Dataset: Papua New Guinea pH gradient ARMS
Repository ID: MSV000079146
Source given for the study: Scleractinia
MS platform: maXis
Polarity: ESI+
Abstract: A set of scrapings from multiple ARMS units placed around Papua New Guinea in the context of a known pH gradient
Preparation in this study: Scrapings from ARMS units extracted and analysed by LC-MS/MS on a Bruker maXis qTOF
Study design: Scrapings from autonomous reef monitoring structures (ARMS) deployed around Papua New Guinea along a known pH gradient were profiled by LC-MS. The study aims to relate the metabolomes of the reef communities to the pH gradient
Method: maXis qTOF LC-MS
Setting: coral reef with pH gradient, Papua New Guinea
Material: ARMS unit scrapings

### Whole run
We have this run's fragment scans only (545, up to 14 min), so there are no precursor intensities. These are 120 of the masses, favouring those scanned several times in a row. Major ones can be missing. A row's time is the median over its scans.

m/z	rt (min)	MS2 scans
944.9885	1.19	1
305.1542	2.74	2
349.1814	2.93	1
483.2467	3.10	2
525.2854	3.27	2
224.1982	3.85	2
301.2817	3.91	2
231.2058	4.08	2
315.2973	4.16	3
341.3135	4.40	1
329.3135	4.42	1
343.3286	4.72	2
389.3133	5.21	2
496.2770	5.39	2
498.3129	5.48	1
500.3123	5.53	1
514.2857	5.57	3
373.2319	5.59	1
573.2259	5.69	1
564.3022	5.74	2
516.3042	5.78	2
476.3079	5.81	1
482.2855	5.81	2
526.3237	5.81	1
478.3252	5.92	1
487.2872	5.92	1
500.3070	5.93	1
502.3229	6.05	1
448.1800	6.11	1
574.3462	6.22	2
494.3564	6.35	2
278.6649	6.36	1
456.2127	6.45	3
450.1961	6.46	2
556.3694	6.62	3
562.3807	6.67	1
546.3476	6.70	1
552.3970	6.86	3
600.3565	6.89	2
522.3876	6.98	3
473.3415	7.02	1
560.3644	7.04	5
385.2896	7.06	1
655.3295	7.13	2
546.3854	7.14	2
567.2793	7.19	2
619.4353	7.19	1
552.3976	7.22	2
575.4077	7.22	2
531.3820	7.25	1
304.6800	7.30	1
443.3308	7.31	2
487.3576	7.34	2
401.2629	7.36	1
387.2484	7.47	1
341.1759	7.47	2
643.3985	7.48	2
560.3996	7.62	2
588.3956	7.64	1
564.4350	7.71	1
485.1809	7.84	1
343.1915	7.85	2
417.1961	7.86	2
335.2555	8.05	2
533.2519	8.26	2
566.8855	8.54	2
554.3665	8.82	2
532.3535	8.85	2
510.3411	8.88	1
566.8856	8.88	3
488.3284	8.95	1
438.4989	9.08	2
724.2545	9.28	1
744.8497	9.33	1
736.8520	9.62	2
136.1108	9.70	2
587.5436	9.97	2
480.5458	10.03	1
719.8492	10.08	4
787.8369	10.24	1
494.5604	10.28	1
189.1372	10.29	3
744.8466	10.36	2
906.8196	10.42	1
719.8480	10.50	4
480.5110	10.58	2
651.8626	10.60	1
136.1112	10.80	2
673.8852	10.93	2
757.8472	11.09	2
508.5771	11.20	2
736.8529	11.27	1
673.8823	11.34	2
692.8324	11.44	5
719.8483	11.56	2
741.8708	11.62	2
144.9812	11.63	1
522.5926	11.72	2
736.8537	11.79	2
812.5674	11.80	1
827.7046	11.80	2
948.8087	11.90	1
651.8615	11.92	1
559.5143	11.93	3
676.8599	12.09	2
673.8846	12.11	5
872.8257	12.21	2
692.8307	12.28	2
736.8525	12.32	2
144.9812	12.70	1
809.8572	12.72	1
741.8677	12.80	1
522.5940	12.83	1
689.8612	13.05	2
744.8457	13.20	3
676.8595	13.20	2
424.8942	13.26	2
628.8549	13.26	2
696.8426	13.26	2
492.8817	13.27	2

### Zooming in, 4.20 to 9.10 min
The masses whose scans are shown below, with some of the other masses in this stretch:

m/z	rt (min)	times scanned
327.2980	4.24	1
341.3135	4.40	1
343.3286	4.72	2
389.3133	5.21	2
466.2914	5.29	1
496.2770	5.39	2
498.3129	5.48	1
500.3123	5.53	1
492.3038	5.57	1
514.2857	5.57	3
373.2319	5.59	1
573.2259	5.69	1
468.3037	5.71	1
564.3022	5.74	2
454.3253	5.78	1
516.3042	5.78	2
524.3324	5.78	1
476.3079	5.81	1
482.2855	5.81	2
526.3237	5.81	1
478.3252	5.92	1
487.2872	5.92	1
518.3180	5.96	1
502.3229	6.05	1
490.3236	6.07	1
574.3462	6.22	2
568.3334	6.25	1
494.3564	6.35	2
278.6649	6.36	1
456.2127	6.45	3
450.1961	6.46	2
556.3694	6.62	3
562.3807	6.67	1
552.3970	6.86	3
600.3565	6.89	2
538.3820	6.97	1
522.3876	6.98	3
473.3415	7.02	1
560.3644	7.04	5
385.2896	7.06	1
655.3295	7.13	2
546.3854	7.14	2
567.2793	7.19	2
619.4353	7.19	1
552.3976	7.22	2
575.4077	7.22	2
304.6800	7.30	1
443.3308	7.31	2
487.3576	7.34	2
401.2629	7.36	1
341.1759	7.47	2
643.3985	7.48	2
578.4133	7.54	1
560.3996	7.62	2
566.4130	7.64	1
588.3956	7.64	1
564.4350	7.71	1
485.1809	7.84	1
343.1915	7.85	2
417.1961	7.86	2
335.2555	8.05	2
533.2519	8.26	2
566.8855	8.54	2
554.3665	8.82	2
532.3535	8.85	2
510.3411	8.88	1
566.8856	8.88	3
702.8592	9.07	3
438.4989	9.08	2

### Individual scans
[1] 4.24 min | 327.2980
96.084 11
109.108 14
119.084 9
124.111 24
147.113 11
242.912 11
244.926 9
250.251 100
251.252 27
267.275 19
Best ion formula, uncertain: C19H39N2O2+. A better scan would help confirm this. Estimated probability 0.77.
Peak formulas, by exact mass: 119.084 C9H11+; 124.111 C8H14N+; 147.113 C6H15N2O2+ loss of C13H24; 250.251 C17H32N+ loss of C2H7NO2

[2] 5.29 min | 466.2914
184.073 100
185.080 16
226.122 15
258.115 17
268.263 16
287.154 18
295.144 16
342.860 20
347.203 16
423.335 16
Probably LPC 14:1, C22H44NO7P, as [M+H]+.

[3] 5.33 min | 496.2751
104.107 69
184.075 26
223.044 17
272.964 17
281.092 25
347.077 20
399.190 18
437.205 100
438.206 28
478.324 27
Best ion formula, uncertain: C24H44NNaO6P+. This ion alone may not settle the call.

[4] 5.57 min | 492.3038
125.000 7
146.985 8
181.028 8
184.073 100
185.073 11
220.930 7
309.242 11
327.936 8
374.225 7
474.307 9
A weak lead: LPC 16:2, C24H46NO7P, [M+H]+. Estimated probability 0.58.
Peak formulas, by exact mass: 125.000 C2H6O4P+; 146.985 C4H4O4P+; 184.073 C5H15NO4P+; 309.242 C19H33O3+ loss of C5H14NO4P

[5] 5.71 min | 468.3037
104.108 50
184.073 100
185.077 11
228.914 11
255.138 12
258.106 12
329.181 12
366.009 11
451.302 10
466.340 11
Best ion formula, uncertain: C22H47NO7P+. Estimated probability 0.69.
Peak formulas, by exact mass: 104.108 C5H14NO+; 184.073 C5H15NO4P+; 255.138 C17H19O2+

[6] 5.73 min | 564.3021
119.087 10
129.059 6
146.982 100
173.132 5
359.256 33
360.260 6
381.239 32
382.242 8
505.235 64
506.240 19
Probably LPC 20:5, C28H48NO7P, as [M+Na]+. Estimated probability 0.81.
Peak formulas, by exact mass: 119.087 C9H11+; 146.982 C2H5NaO4P+; 173.132 C13H17+; 505.235 C25H39NaO7P+ loss of C3H9N

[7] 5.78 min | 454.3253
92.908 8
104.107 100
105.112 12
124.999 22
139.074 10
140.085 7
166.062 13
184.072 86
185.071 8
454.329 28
Probably LPC O-14:0, C22H48NO6P, as [M+H]+. Estimated probability 0.74.
Peak formulas, by exact mass: 104.107 C5H14NO+; 124.999 C2H6O4P+; 139.074 C8H11O2+; 166.062 C5H13NO3P+; 184.072 C5H15NO4P+; 454.329 C22H49NO6P+ (precursor)

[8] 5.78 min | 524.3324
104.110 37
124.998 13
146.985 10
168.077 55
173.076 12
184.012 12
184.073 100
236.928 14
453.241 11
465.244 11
Best ion formula, uncertain: C25H51NO8P+. Estimated probability 0.60.
Peak formulas, by exact mass: 124.998 C2H6O4P+; 146.985 C4H4O4P+; 168.077 C5H15NO3P+; 184.073 C5H15NO4P+

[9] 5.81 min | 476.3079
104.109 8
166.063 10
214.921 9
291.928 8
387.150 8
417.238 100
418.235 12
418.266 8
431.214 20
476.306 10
Elutes with scan 7, and the two masses fit one molecule, C22H48NO6P, as [M+H]+ there and [M+Na]+ here. A weak lead: LPC O-14:0, C22H48NO6P, [M+Na]+. A better scan would help confirm this. Estimated probability 0.68.
Peak formulas, by exact mass: 417.238 C19H39NaO6P+ loss of C3H9N; 418.235 C18H38NNaO6P+ loss of C4H10; 476.306 C22H48NNaO6P+ (precursor)

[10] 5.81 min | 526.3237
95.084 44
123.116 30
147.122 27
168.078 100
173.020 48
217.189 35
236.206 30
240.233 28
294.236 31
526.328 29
Best ion formula, uncertain: C30H46NaO6+. The selected precursor is its M+1 isotope peak.

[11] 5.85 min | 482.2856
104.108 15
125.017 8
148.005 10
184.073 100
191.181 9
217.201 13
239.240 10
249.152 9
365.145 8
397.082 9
Best ion formula, uncertain: C22H45NO8P+. This ion alone may not settle the call. Estimated probability 0.69.
Peak formulas, by exact mass: 104.108 C5H14NO+; 191.181 C14H23+

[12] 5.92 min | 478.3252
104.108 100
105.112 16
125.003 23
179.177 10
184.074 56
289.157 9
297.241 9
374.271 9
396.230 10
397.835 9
A weak lead: LPC 16:0, C24H50NO7P, [M+H-H2O]+. Estimated probability 0.55.
Peak formulas, by exact mass: 104.108 C5H14NO+; 179.177 C13H23+; 289.157 C14H26O4P+ loss of C10H23NO2; 297.241 C18H33O3+ loss of C6H16NO3P; 374.271 C23H36NO3+

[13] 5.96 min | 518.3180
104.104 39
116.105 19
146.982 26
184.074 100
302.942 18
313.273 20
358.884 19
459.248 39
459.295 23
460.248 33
Best ion formula, uncertain: C24H50NNaO7P+. A better scan would help confirm this.

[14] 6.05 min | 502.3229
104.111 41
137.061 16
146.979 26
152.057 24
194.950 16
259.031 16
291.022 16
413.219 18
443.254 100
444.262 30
Best ion formula, uncertain: C24H50NNaO6P+. A better scan would help confirm this.

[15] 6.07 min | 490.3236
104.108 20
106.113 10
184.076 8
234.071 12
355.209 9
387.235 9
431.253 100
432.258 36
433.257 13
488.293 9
A weak lead: LPC O-15:0, C23H50NO6P, [M+Na]+. Estimated probability 0.52.
Peak formulas, by exact mass: 104.108 C5H14NO+; 431.253 C20H41NaO6P+ loss of C3H9N

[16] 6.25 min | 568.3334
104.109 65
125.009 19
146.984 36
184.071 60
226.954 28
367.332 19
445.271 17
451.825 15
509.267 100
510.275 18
Best ion formula, uncertain: C28H52NNaO7P+. Estimated probability 0.73. Class: Glycerophospholipids. A better scan would help confirm this.
Peak formulas, by exact mass: 104.109 C5H14NO+; 146.984 C4H4O4P+; 509.267 C25H43NaO7P+ loss of C3H9N

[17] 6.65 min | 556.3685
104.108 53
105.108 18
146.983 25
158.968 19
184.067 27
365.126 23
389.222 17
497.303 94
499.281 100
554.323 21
Best ion formula, uncertain: C28H56NNaO6P+. This ion alone may not settle the call.

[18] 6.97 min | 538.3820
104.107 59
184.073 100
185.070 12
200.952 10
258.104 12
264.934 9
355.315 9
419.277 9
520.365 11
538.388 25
A weak lead: LPC 19:0, C27H56NO7P, [M+H]+. Estimated probability 0.58.
Peak formulas, by exact mass: 104.107 C5H14NO+; 184.073 C5H15NO4P+; 538.388 C27H57NO7P+ (precursor)

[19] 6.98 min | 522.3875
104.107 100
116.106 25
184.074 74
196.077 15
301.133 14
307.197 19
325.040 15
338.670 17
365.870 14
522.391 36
Best ion formula, uncertain: C27H57NO6P+. A better scan would help confirm this.

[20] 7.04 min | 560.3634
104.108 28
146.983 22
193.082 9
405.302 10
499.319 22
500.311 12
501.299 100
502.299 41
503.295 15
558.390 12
Appears at about the same time as scan 18, and together they fit one molecule, C27H56NO7P, as [M+H]+ there and [M+Na]+ here. A weak lead: LPC 19:0, C27H56NO7P, [M+Na]+. A better scan would help confirm this. Estimated probability 0.52.
Peak formulas, by exact mass: 104.108 C5H14NO+; 405.302 C25H41O4+; 499.319 C25H49NaO6P+ loss of C2H7NO; 500.311 C24H48NNaO6P+ loss of C3H8O; 501.299 C24H47NaO7P+ loss of C3H9N

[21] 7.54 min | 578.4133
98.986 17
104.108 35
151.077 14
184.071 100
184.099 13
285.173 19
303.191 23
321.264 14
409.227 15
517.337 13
Probably LPC 22:1, C30H60NO7P, as [M+H]+. Estimated probability 0.75.
Peak formulas, by exact mass: 98.986 H4O4P+; 104.108 C5H14NO+; 184.071 C5H15NO4P+

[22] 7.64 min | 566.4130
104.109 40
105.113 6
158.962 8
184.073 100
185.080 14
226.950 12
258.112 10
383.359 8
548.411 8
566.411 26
A weak lead: LPC 21:0, C29H60NO7P, [M+H]+. Estimated probability 0.58.
Peak formulas, by exact mass: 185.080 C9H13O4+; 548.411 C29H59NO6P+ loss of H2O; 566.411 C29H61NO7P+ (precursor)

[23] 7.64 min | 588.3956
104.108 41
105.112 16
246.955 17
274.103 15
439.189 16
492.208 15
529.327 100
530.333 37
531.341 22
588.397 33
Elutes with scan 22, and together they fit one molecule, C29H60NO7P, as [M+H]+ there and [M+Na]+ here. A weak lead: LPC 21:0, C29H60NO7P, [M+Na]+. Estimated probability 0.58.
Peak formulas, by exact mass: 104.108 C5H14NO+; 529.327 C26H51NaO7P+ loss of C3H9N; 531.341 C26H53NaO7P+ loss of C3H7N; 588.397 C29H60NNaO7P+ (precursor)

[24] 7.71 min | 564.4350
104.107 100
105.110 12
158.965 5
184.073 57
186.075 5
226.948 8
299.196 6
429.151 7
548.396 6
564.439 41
Best ion formula, uncertain: C30H63NO6P+. Estimated probability 0.82.
Peak formulas, by exact mass: 104.107 C5H14NO+; 184.073 C5H15NO4P+; 299.196 C13H32O5P+; 564.439 C30H63NO6P+ (precursor)

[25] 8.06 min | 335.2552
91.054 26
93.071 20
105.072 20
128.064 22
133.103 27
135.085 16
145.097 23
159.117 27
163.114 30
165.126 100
Best ion formula, uncertain: C21H35O3+. A better scan would help confirm this. Much of the strong signal is not assigned to this ion.

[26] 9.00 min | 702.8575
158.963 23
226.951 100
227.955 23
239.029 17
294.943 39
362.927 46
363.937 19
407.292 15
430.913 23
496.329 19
Likely salt cluster ion: C7H14O21P2Na9+. A better scan would help confirm this. Estimated probability 0.80.

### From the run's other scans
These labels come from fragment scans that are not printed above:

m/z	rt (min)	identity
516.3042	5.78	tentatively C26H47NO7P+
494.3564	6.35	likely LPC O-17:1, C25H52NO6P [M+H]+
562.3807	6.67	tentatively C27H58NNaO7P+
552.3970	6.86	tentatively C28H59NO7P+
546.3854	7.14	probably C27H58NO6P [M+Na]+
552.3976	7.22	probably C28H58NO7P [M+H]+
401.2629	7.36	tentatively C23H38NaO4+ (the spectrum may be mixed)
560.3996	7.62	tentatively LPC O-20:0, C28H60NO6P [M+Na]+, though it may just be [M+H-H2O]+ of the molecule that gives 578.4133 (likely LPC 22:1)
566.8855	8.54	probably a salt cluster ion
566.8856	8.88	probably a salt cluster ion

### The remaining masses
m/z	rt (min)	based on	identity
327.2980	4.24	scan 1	tentatively C19H39N2O2+
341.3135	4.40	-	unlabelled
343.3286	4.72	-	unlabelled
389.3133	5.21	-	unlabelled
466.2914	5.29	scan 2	likely LPC 14:1, C22H44NO7P [M+H]+
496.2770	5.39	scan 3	tentatively C24H44NNaO6P+
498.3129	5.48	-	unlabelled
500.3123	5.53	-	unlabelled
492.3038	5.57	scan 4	tentatively LPC 16:2, C24H46NO7P [M+H]+
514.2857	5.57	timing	probably [M+Na]+ of the molecule that gives 492.3038 (tentatively LPC 16:2)
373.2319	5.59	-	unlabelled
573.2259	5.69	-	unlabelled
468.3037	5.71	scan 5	tentatively C22H47NO7P+
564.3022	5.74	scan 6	likely LPC 20:5, C28H48NO7P [M+Na]+
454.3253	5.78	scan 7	likely LPC O-14:0, C22H48NO6P [M+H]+
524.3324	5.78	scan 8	tentatively C25H51NO8P+
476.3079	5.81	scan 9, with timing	probably [M+Na]+ of the molecule that gives 454.3253 (likely LPC O-14:0)
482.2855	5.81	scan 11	tentatively C22H45NO8P+
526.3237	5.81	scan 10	perhaps an isotope peak of C30H46NaO6+
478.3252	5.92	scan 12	tentatively LPC 16:0, C24H50NO7P [M+H-H2O]+
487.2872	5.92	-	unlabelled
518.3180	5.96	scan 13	tentatively C24H50NNaO7P+
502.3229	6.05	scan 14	tentatively C24H50NNaO6P+
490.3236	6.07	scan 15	tentatively LPC O-15:0, C23H50NO6P [M+Na]+
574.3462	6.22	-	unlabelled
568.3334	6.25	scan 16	tentatively C28H52NNaO7P+
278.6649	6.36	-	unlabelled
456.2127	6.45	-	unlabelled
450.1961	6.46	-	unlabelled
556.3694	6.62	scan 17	tentatively C28H56NNaO6P+
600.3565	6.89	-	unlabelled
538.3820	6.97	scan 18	tentatively LPC 19:0, C27H56NO7P [M+H]+
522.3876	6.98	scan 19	tentatively C27H57NO6P+
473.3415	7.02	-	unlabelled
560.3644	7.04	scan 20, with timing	probably [M+Na]+ of the molecule that gives 538.3820 (tentatively LPC 19:0)
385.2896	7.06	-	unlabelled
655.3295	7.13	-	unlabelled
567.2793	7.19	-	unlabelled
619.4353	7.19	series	likely an ethoxylated polymer, in a series 44.026 Da apart in neutral mass
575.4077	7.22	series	likely an ethoxylated polymer, in a series 44.026 Da apart in neutral mass
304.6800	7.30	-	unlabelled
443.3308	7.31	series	likely an ethoxylated polymer, in a series 44.026 Da apart in neutral mass
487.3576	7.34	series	likely an ethoxylated polymer, in a series 44.026 Da apart in neutral mass
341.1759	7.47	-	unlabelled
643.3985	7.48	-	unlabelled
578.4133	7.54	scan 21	likely LPC 22:1, C30H60NO7P [M+H]+
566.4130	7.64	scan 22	tentatively LPC 21:0, C29H60NO7P [M+H]+
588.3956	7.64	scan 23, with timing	probably [M+Na]+ of the molecule that gives 566.4130 (tentatively LPC 21:0)
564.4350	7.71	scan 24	tentatively C30H63NO6P+
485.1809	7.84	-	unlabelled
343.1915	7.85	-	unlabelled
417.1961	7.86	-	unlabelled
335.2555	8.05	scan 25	tentatively C21H35O3+ (the spectrum may be mixed)
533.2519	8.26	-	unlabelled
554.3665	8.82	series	likely an ethoxylated polymer, in a series 44.026 Da apart in neutral mass
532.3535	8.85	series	likely an ethoxylated polymer, in a series 44.026 Da apart in neutral mass
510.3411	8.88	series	likely an ethoxylated polymer, in a series 44.026 Da apart in neutral mass
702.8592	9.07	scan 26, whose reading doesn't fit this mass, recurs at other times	unlabelled (perhaps background, or a peak's tail)
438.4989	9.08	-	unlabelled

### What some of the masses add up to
- At 5.57 min, 2 masses probably come from one molecule, tentatively LPC 16:2 (C24H46NO7P): 492.3038 [M+H]+ and 514.2857 [M+Na]+.
- At 5.78 min, 2 masses probably come from one molecule, likely LPC O-14:0 (C22H48NO6P): 454.3253 [M+H]+ and 476.3079 [M+Na]+.
- At 6.97 min, 2 masses probably come from one molecule, tentatively LPC 19:0 (C27H56NO7P): 538.3820 [M+H]+ and 560.3644 [M+Na]+.
- At 7.64 min, 2 masses probably come from one molecule, tentatively LPC 21:0 (C29H60NO7P): 566.4130 [M+H]+ and 588.3956 [M+Na]+.